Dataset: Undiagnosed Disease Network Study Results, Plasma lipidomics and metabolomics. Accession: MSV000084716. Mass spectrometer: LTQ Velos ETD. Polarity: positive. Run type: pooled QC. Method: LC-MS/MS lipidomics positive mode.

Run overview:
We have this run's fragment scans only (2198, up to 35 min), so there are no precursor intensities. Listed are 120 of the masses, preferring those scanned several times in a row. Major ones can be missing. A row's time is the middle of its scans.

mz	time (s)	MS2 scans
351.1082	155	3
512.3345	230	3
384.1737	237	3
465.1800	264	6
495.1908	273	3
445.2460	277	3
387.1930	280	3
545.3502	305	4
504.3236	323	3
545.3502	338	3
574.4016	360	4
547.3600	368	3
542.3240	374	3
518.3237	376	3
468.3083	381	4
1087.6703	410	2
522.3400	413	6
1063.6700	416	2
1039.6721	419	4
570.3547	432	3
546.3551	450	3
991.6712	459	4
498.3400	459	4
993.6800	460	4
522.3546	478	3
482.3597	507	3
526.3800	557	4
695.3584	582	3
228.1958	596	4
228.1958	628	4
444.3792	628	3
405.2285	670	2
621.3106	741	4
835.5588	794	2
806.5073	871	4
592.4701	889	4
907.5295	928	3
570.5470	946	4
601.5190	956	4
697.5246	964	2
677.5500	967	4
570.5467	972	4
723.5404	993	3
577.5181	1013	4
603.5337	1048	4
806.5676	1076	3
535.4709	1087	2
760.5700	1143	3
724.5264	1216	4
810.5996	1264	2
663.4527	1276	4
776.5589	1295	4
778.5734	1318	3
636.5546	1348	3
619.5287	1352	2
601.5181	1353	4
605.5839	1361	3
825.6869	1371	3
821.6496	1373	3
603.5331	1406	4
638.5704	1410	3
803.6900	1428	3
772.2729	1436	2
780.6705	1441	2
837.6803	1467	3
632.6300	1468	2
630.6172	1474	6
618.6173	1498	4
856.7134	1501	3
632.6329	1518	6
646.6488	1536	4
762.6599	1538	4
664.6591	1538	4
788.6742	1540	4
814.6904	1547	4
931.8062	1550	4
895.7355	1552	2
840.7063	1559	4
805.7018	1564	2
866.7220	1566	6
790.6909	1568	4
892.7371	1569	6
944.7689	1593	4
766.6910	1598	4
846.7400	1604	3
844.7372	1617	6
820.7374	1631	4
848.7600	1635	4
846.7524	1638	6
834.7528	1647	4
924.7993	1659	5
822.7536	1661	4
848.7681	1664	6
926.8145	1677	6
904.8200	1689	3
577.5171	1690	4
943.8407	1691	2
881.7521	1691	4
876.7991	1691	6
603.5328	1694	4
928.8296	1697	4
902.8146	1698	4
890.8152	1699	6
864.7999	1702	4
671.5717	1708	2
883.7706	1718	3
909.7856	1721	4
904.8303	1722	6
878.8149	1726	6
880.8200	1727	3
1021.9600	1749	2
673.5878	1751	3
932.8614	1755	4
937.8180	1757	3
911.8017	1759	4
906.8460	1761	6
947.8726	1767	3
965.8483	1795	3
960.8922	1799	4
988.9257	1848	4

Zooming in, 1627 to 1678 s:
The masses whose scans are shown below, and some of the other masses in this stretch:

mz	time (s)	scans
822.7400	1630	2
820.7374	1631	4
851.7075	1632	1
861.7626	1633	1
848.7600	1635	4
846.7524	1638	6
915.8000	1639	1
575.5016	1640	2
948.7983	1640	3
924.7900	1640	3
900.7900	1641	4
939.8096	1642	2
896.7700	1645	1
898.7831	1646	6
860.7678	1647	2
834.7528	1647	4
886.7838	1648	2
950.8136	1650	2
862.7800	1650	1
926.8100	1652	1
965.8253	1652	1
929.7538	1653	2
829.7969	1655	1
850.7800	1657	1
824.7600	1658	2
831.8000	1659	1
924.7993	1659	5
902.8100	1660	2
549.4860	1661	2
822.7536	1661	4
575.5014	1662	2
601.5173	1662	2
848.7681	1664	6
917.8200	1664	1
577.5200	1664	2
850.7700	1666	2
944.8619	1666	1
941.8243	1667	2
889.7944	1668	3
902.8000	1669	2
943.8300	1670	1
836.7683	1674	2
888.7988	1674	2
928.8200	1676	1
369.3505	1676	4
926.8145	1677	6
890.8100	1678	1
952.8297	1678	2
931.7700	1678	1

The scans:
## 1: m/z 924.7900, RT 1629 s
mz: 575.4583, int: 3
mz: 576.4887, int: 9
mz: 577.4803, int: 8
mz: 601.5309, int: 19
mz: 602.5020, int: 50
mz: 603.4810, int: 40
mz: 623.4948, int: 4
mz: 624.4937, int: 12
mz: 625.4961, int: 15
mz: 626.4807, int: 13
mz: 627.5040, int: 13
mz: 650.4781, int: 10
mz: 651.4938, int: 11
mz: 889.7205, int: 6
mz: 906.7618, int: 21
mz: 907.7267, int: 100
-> Composition C59H104NO6+; not identified further. The selected precursor is its M+2 isotope peak.

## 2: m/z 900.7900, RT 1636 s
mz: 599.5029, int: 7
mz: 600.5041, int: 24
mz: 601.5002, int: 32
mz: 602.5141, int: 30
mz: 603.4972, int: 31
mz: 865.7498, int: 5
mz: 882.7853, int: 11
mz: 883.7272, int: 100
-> Composition C57H104NO6+; not identified further. The selected precursor is its M+2 isotope peak.

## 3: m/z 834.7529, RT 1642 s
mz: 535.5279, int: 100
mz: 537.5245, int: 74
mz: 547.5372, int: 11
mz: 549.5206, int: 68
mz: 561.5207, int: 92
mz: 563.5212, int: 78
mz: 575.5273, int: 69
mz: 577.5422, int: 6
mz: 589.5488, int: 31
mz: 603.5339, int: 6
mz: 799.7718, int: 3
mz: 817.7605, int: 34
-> Best ion formula, uncertain: C52H100NO6+.

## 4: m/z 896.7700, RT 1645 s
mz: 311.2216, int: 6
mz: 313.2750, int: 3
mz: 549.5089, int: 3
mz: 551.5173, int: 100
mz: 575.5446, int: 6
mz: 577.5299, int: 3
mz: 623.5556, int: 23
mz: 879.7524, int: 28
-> C57H102NO6+; most likely C57H98O6 as [M+NH4]+. No structure assigned. Confidence 0.80. Likely class: Glycerolipids.
Assigned peaks: 311.2216 = C18H31O4+; 551.5173 = C39H67O+

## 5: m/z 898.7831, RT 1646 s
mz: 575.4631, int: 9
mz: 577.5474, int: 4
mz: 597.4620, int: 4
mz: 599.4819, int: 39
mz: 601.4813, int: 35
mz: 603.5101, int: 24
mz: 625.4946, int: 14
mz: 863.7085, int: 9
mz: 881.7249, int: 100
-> Composition C57H104NO6+; not identified further. This scan alone may not settle the call. Some main peaks are unassigned, so the spectrum may be mixed.

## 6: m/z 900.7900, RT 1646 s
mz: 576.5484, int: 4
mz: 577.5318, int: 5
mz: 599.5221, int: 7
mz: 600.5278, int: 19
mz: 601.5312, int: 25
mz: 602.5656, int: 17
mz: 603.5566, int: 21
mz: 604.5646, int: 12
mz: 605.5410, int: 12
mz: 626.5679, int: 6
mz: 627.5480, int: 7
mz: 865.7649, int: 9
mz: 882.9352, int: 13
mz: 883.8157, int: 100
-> Best ion formula, uncertain: C57H104NO6+. The selected precursor is its M+2 isotope peak.

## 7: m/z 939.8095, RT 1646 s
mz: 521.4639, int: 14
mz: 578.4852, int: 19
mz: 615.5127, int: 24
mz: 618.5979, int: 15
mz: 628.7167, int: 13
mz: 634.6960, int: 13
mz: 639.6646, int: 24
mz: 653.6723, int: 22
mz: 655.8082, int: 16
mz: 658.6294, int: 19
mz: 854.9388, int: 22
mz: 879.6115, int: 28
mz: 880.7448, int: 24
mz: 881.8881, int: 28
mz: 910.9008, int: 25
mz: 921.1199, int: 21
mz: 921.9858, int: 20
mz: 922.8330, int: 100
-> Best ion formula, uncertain: C59H107N2O6+. Another ion of the same compound would help confirm this.

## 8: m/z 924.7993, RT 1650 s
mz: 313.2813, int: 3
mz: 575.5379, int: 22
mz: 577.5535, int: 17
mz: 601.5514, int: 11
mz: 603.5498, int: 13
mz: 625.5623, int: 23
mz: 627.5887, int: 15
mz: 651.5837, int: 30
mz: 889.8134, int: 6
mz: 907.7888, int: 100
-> Composition C59H106NO6+; not identified further. This scan alone may not settle the call.

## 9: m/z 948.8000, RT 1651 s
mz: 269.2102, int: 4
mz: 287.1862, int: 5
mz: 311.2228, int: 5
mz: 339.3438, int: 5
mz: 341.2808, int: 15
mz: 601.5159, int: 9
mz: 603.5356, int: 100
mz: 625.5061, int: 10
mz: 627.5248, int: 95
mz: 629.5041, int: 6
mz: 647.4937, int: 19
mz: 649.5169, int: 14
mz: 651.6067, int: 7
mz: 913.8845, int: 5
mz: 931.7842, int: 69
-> Best ion formula, uncertain: C61H106NO6+. This scan alone may not settle the call. Confidence 0.75.
Assigned peaks: 269.2102 = C16H29O3+; 287.1862 = C15H27O5+; 311.2228 = C18H31O4+; 603.5356 = C39H71O4+; 625.5061 = C40H67NO4+•; 627.5248 = C40H69NO4+•; 647.4937 = C42H65NO4+•; 649.5169 = C43H69O4+; 651.6067 = C45H79O2+

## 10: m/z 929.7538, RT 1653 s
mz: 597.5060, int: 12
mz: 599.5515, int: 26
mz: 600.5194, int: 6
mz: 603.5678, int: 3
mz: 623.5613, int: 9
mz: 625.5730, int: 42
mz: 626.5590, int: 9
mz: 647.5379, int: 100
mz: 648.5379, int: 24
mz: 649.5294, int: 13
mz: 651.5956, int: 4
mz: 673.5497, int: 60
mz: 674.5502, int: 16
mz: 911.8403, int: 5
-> C59H102NaO6+; most likely C59H102O6 as [M+Na]+. No structure assigned. Confidence 0.90. Likely class: Glycerolipids. This scan alone may not settle the call.
Assigned peaks: 625.5730 = C46H73+; 673.5497 = C44H74NaO3+

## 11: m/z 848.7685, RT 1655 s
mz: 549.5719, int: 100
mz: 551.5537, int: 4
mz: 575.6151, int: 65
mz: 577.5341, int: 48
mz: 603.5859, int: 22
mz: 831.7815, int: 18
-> Best ion formula, uncertain: C53H102NO6+.

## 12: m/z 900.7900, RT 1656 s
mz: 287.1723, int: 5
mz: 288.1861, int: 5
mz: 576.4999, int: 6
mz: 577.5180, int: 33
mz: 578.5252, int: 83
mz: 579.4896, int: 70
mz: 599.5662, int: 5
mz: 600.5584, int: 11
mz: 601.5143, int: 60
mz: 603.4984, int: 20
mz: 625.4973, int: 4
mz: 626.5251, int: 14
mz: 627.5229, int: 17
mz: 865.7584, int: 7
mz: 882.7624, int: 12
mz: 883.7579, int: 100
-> Composition C57H104NO6+; not identified further. Confidence 0.94. Likely class: Glycerolipids. The selected precursor is its M+2 isotope peak.

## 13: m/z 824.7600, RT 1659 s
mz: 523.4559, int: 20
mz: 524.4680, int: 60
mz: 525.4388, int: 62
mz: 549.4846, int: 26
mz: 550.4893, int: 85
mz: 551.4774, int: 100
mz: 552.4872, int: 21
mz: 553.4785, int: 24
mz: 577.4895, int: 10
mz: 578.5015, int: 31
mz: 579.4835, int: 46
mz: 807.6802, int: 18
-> Best ion formula, uncertain: C51H100NO6+. The selected precursor is its M+2 isotope peak.

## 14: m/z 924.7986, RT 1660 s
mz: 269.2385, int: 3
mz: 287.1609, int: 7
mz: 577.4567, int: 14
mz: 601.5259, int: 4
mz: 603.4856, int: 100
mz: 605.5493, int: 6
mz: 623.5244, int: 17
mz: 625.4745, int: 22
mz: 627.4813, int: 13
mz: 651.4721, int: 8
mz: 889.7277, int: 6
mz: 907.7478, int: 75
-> Best ion formula, uncertain: C59H106NO6+.

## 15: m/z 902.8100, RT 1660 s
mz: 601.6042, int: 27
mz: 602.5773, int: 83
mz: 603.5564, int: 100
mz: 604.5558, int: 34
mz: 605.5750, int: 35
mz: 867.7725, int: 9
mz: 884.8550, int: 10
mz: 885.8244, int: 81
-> Best ion formula, uncertain: C57H106NO6+. The selected precursor is its M+2 isotope peak.

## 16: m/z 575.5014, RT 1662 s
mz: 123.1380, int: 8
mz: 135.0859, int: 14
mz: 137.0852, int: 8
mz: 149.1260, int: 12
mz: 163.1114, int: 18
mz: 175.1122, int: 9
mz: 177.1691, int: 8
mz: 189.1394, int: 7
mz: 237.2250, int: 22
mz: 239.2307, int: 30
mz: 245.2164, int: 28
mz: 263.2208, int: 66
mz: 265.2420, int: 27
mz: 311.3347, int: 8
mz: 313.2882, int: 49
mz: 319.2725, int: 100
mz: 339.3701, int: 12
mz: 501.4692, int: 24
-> Best ion formula, uncertain: C37H67O4+.

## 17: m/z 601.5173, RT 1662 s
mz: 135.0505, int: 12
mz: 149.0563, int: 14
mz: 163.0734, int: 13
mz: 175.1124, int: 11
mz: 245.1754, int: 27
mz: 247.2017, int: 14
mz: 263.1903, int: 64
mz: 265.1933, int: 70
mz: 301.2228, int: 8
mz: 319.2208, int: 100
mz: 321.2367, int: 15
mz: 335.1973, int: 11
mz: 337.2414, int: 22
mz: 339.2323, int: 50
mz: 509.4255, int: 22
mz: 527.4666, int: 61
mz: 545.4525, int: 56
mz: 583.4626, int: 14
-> Best ion formula, uncertain: C39H69O4+. Some main peaks are unassigned, so the spectrum may be mixed.

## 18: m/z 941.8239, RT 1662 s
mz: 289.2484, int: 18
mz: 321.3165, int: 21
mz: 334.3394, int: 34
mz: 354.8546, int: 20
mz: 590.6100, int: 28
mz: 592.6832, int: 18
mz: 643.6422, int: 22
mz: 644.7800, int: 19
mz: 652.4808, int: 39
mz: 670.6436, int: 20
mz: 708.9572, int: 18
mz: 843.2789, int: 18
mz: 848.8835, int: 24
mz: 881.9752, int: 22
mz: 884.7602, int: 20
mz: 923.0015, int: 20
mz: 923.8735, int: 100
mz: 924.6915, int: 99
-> Best ion formula, uncertain: C59H109N2O6+. Another ion of the same compound would help confirm this.

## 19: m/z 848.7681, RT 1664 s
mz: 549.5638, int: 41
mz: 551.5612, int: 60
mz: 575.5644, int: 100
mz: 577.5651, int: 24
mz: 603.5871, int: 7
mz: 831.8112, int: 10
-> Composition C53H102NO6+; not identified further. Confidence 0.97. Likely class: Glycerolipids. This scan alone may not settle the call.

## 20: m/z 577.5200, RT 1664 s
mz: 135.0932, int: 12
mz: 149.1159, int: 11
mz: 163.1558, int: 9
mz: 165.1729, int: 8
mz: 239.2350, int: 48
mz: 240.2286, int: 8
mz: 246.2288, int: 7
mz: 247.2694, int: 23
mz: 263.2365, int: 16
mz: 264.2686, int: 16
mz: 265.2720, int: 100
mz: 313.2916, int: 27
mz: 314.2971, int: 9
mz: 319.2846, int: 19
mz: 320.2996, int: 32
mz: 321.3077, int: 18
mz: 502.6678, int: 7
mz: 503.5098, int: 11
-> Composition C37H69O4+; not identified further. This scan alone may not settle the call.

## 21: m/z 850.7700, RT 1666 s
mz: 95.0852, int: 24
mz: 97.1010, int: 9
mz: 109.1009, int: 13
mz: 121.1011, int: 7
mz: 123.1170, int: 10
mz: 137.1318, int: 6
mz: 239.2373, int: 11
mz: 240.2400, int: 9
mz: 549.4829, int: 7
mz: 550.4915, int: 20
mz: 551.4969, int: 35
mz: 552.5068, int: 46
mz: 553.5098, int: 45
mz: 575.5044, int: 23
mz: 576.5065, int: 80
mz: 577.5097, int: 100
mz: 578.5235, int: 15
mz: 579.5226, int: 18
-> Low-mass fragments fit 137.1318 C10H17+, 123.1170 C9H15+, 121.1011 C9H13+, 109.1009 C8H13+, 97.1010 C7H13+, 95.0852 C7H11+. No formula scored well. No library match.

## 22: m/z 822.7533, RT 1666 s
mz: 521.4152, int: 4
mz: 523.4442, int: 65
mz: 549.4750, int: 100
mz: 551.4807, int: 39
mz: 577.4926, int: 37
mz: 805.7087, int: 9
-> Best ion formula, uncertain: C51H100NO6+. This scan alone may not settle the call. Some main peaks are unassigned, so the spectrum may be mixed.

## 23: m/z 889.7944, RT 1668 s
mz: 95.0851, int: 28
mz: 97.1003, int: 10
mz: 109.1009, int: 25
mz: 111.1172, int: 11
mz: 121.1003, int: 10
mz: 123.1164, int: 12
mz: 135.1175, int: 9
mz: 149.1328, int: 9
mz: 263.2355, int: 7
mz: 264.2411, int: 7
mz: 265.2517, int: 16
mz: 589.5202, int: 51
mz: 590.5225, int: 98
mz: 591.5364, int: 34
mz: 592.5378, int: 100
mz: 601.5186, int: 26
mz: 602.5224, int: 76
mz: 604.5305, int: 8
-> Best ion formula, uncertain: C55H105N2O6+. Another ion of the same compound would help confirm this. Confidence 0.89.
Assigned peaks: 95.0851 = C7H11+; 97.1003 = C7H13+; 109.1009 = C8H13+; 111.1172 = C8H15+; 121.1003 = C9H13+; 123.1164 = C9H15+; 135.1175 = C10H15+; 149.1328 = C11H17+; 265.2517 = C18H33O+; 589.5202 = C38H69O4+; 591.5364 = C38H71O4+; 601.5186 = C39H69O4+; 604.5305 = C38H70NO4+

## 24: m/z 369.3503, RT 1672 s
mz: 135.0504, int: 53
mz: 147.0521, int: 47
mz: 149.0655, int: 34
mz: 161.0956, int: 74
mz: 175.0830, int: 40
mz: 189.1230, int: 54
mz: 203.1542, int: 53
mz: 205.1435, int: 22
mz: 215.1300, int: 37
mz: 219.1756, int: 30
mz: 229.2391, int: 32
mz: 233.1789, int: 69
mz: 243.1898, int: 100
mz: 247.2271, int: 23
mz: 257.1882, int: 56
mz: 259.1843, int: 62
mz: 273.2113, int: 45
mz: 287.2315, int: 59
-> Composition C27H45+; not identified further. This scan alone may not settle the call. Some main peaks are unassigned, so the spectrum may be mixed.

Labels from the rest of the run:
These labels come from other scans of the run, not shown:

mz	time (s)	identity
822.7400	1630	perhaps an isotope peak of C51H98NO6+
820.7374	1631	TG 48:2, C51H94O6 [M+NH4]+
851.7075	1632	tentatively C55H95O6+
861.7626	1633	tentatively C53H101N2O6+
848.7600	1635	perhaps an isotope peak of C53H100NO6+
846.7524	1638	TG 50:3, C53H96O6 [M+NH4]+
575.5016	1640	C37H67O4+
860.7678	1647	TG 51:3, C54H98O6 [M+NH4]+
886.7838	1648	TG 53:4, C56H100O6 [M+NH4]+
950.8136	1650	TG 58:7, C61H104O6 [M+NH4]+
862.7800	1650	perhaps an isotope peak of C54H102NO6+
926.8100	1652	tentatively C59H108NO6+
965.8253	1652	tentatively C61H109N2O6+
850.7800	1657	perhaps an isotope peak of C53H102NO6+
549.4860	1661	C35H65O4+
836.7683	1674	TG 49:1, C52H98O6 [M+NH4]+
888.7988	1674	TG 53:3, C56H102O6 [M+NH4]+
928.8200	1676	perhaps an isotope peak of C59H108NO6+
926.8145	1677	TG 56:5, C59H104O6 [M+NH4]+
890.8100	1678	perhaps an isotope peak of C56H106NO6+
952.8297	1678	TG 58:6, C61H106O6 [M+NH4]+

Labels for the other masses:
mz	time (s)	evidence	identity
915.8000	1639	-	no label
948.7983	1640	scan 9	tentatively C61H106NO6+
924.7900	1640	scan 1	perhaps an isotope peak of C59H104NO6+
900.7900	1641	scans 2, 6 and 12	perhaps an isotope peak of C57H104NO6+
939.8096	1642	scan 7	tentatively C59H107N2O6+
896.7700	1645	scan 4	probably C57H98O6 [M+NH4]+
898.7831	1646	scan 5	probably C57H104NO6+ (the spectrum may be mixed)
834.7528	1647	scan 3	tentatively C52H100NO6+
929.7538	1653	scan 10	probably C59H102O6 [M+Na]+
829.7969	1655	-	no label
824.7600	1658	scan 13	perhaps an isotope peak of C51H100NO6+
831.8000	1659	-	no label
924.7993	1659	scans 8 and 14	probably C59H106NO6+
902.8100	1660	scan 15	perhaps an isotope peak of C57H106NO6+
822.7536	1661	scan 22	tentatively C51H100NO6+ (the spectrum may be mixed)
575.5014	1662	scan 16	tentatively C37H67O4+
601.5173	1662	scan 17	tentatively C39H69O4+ (the spectrum may be mixed)
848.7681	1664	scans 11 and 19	tentatively C53H102NO6+
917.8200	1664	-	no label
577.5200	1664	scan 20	probably C37H69O4+
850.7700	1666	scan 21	no label
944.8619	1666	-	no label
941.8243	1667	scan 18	tentatively C59H109N2O6+
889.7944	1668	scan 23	tentatively C55H105N2O6+
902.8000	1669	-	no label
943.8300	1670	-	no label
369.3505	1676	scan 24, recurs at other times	probably C27H45+ (the spectrum may be mixed) (perhaps background, or a peak's tail)
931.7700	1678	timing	probably [M+Na]+ of the molecule that gives 926.8145 (TG 56:5)

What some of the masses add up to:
- At 1677 s, 2 masses probably come from one molecule, TG 56:5 (C59H104O6): 926.8145 [M+NH4]+ and 931.7700 [M+Na]+.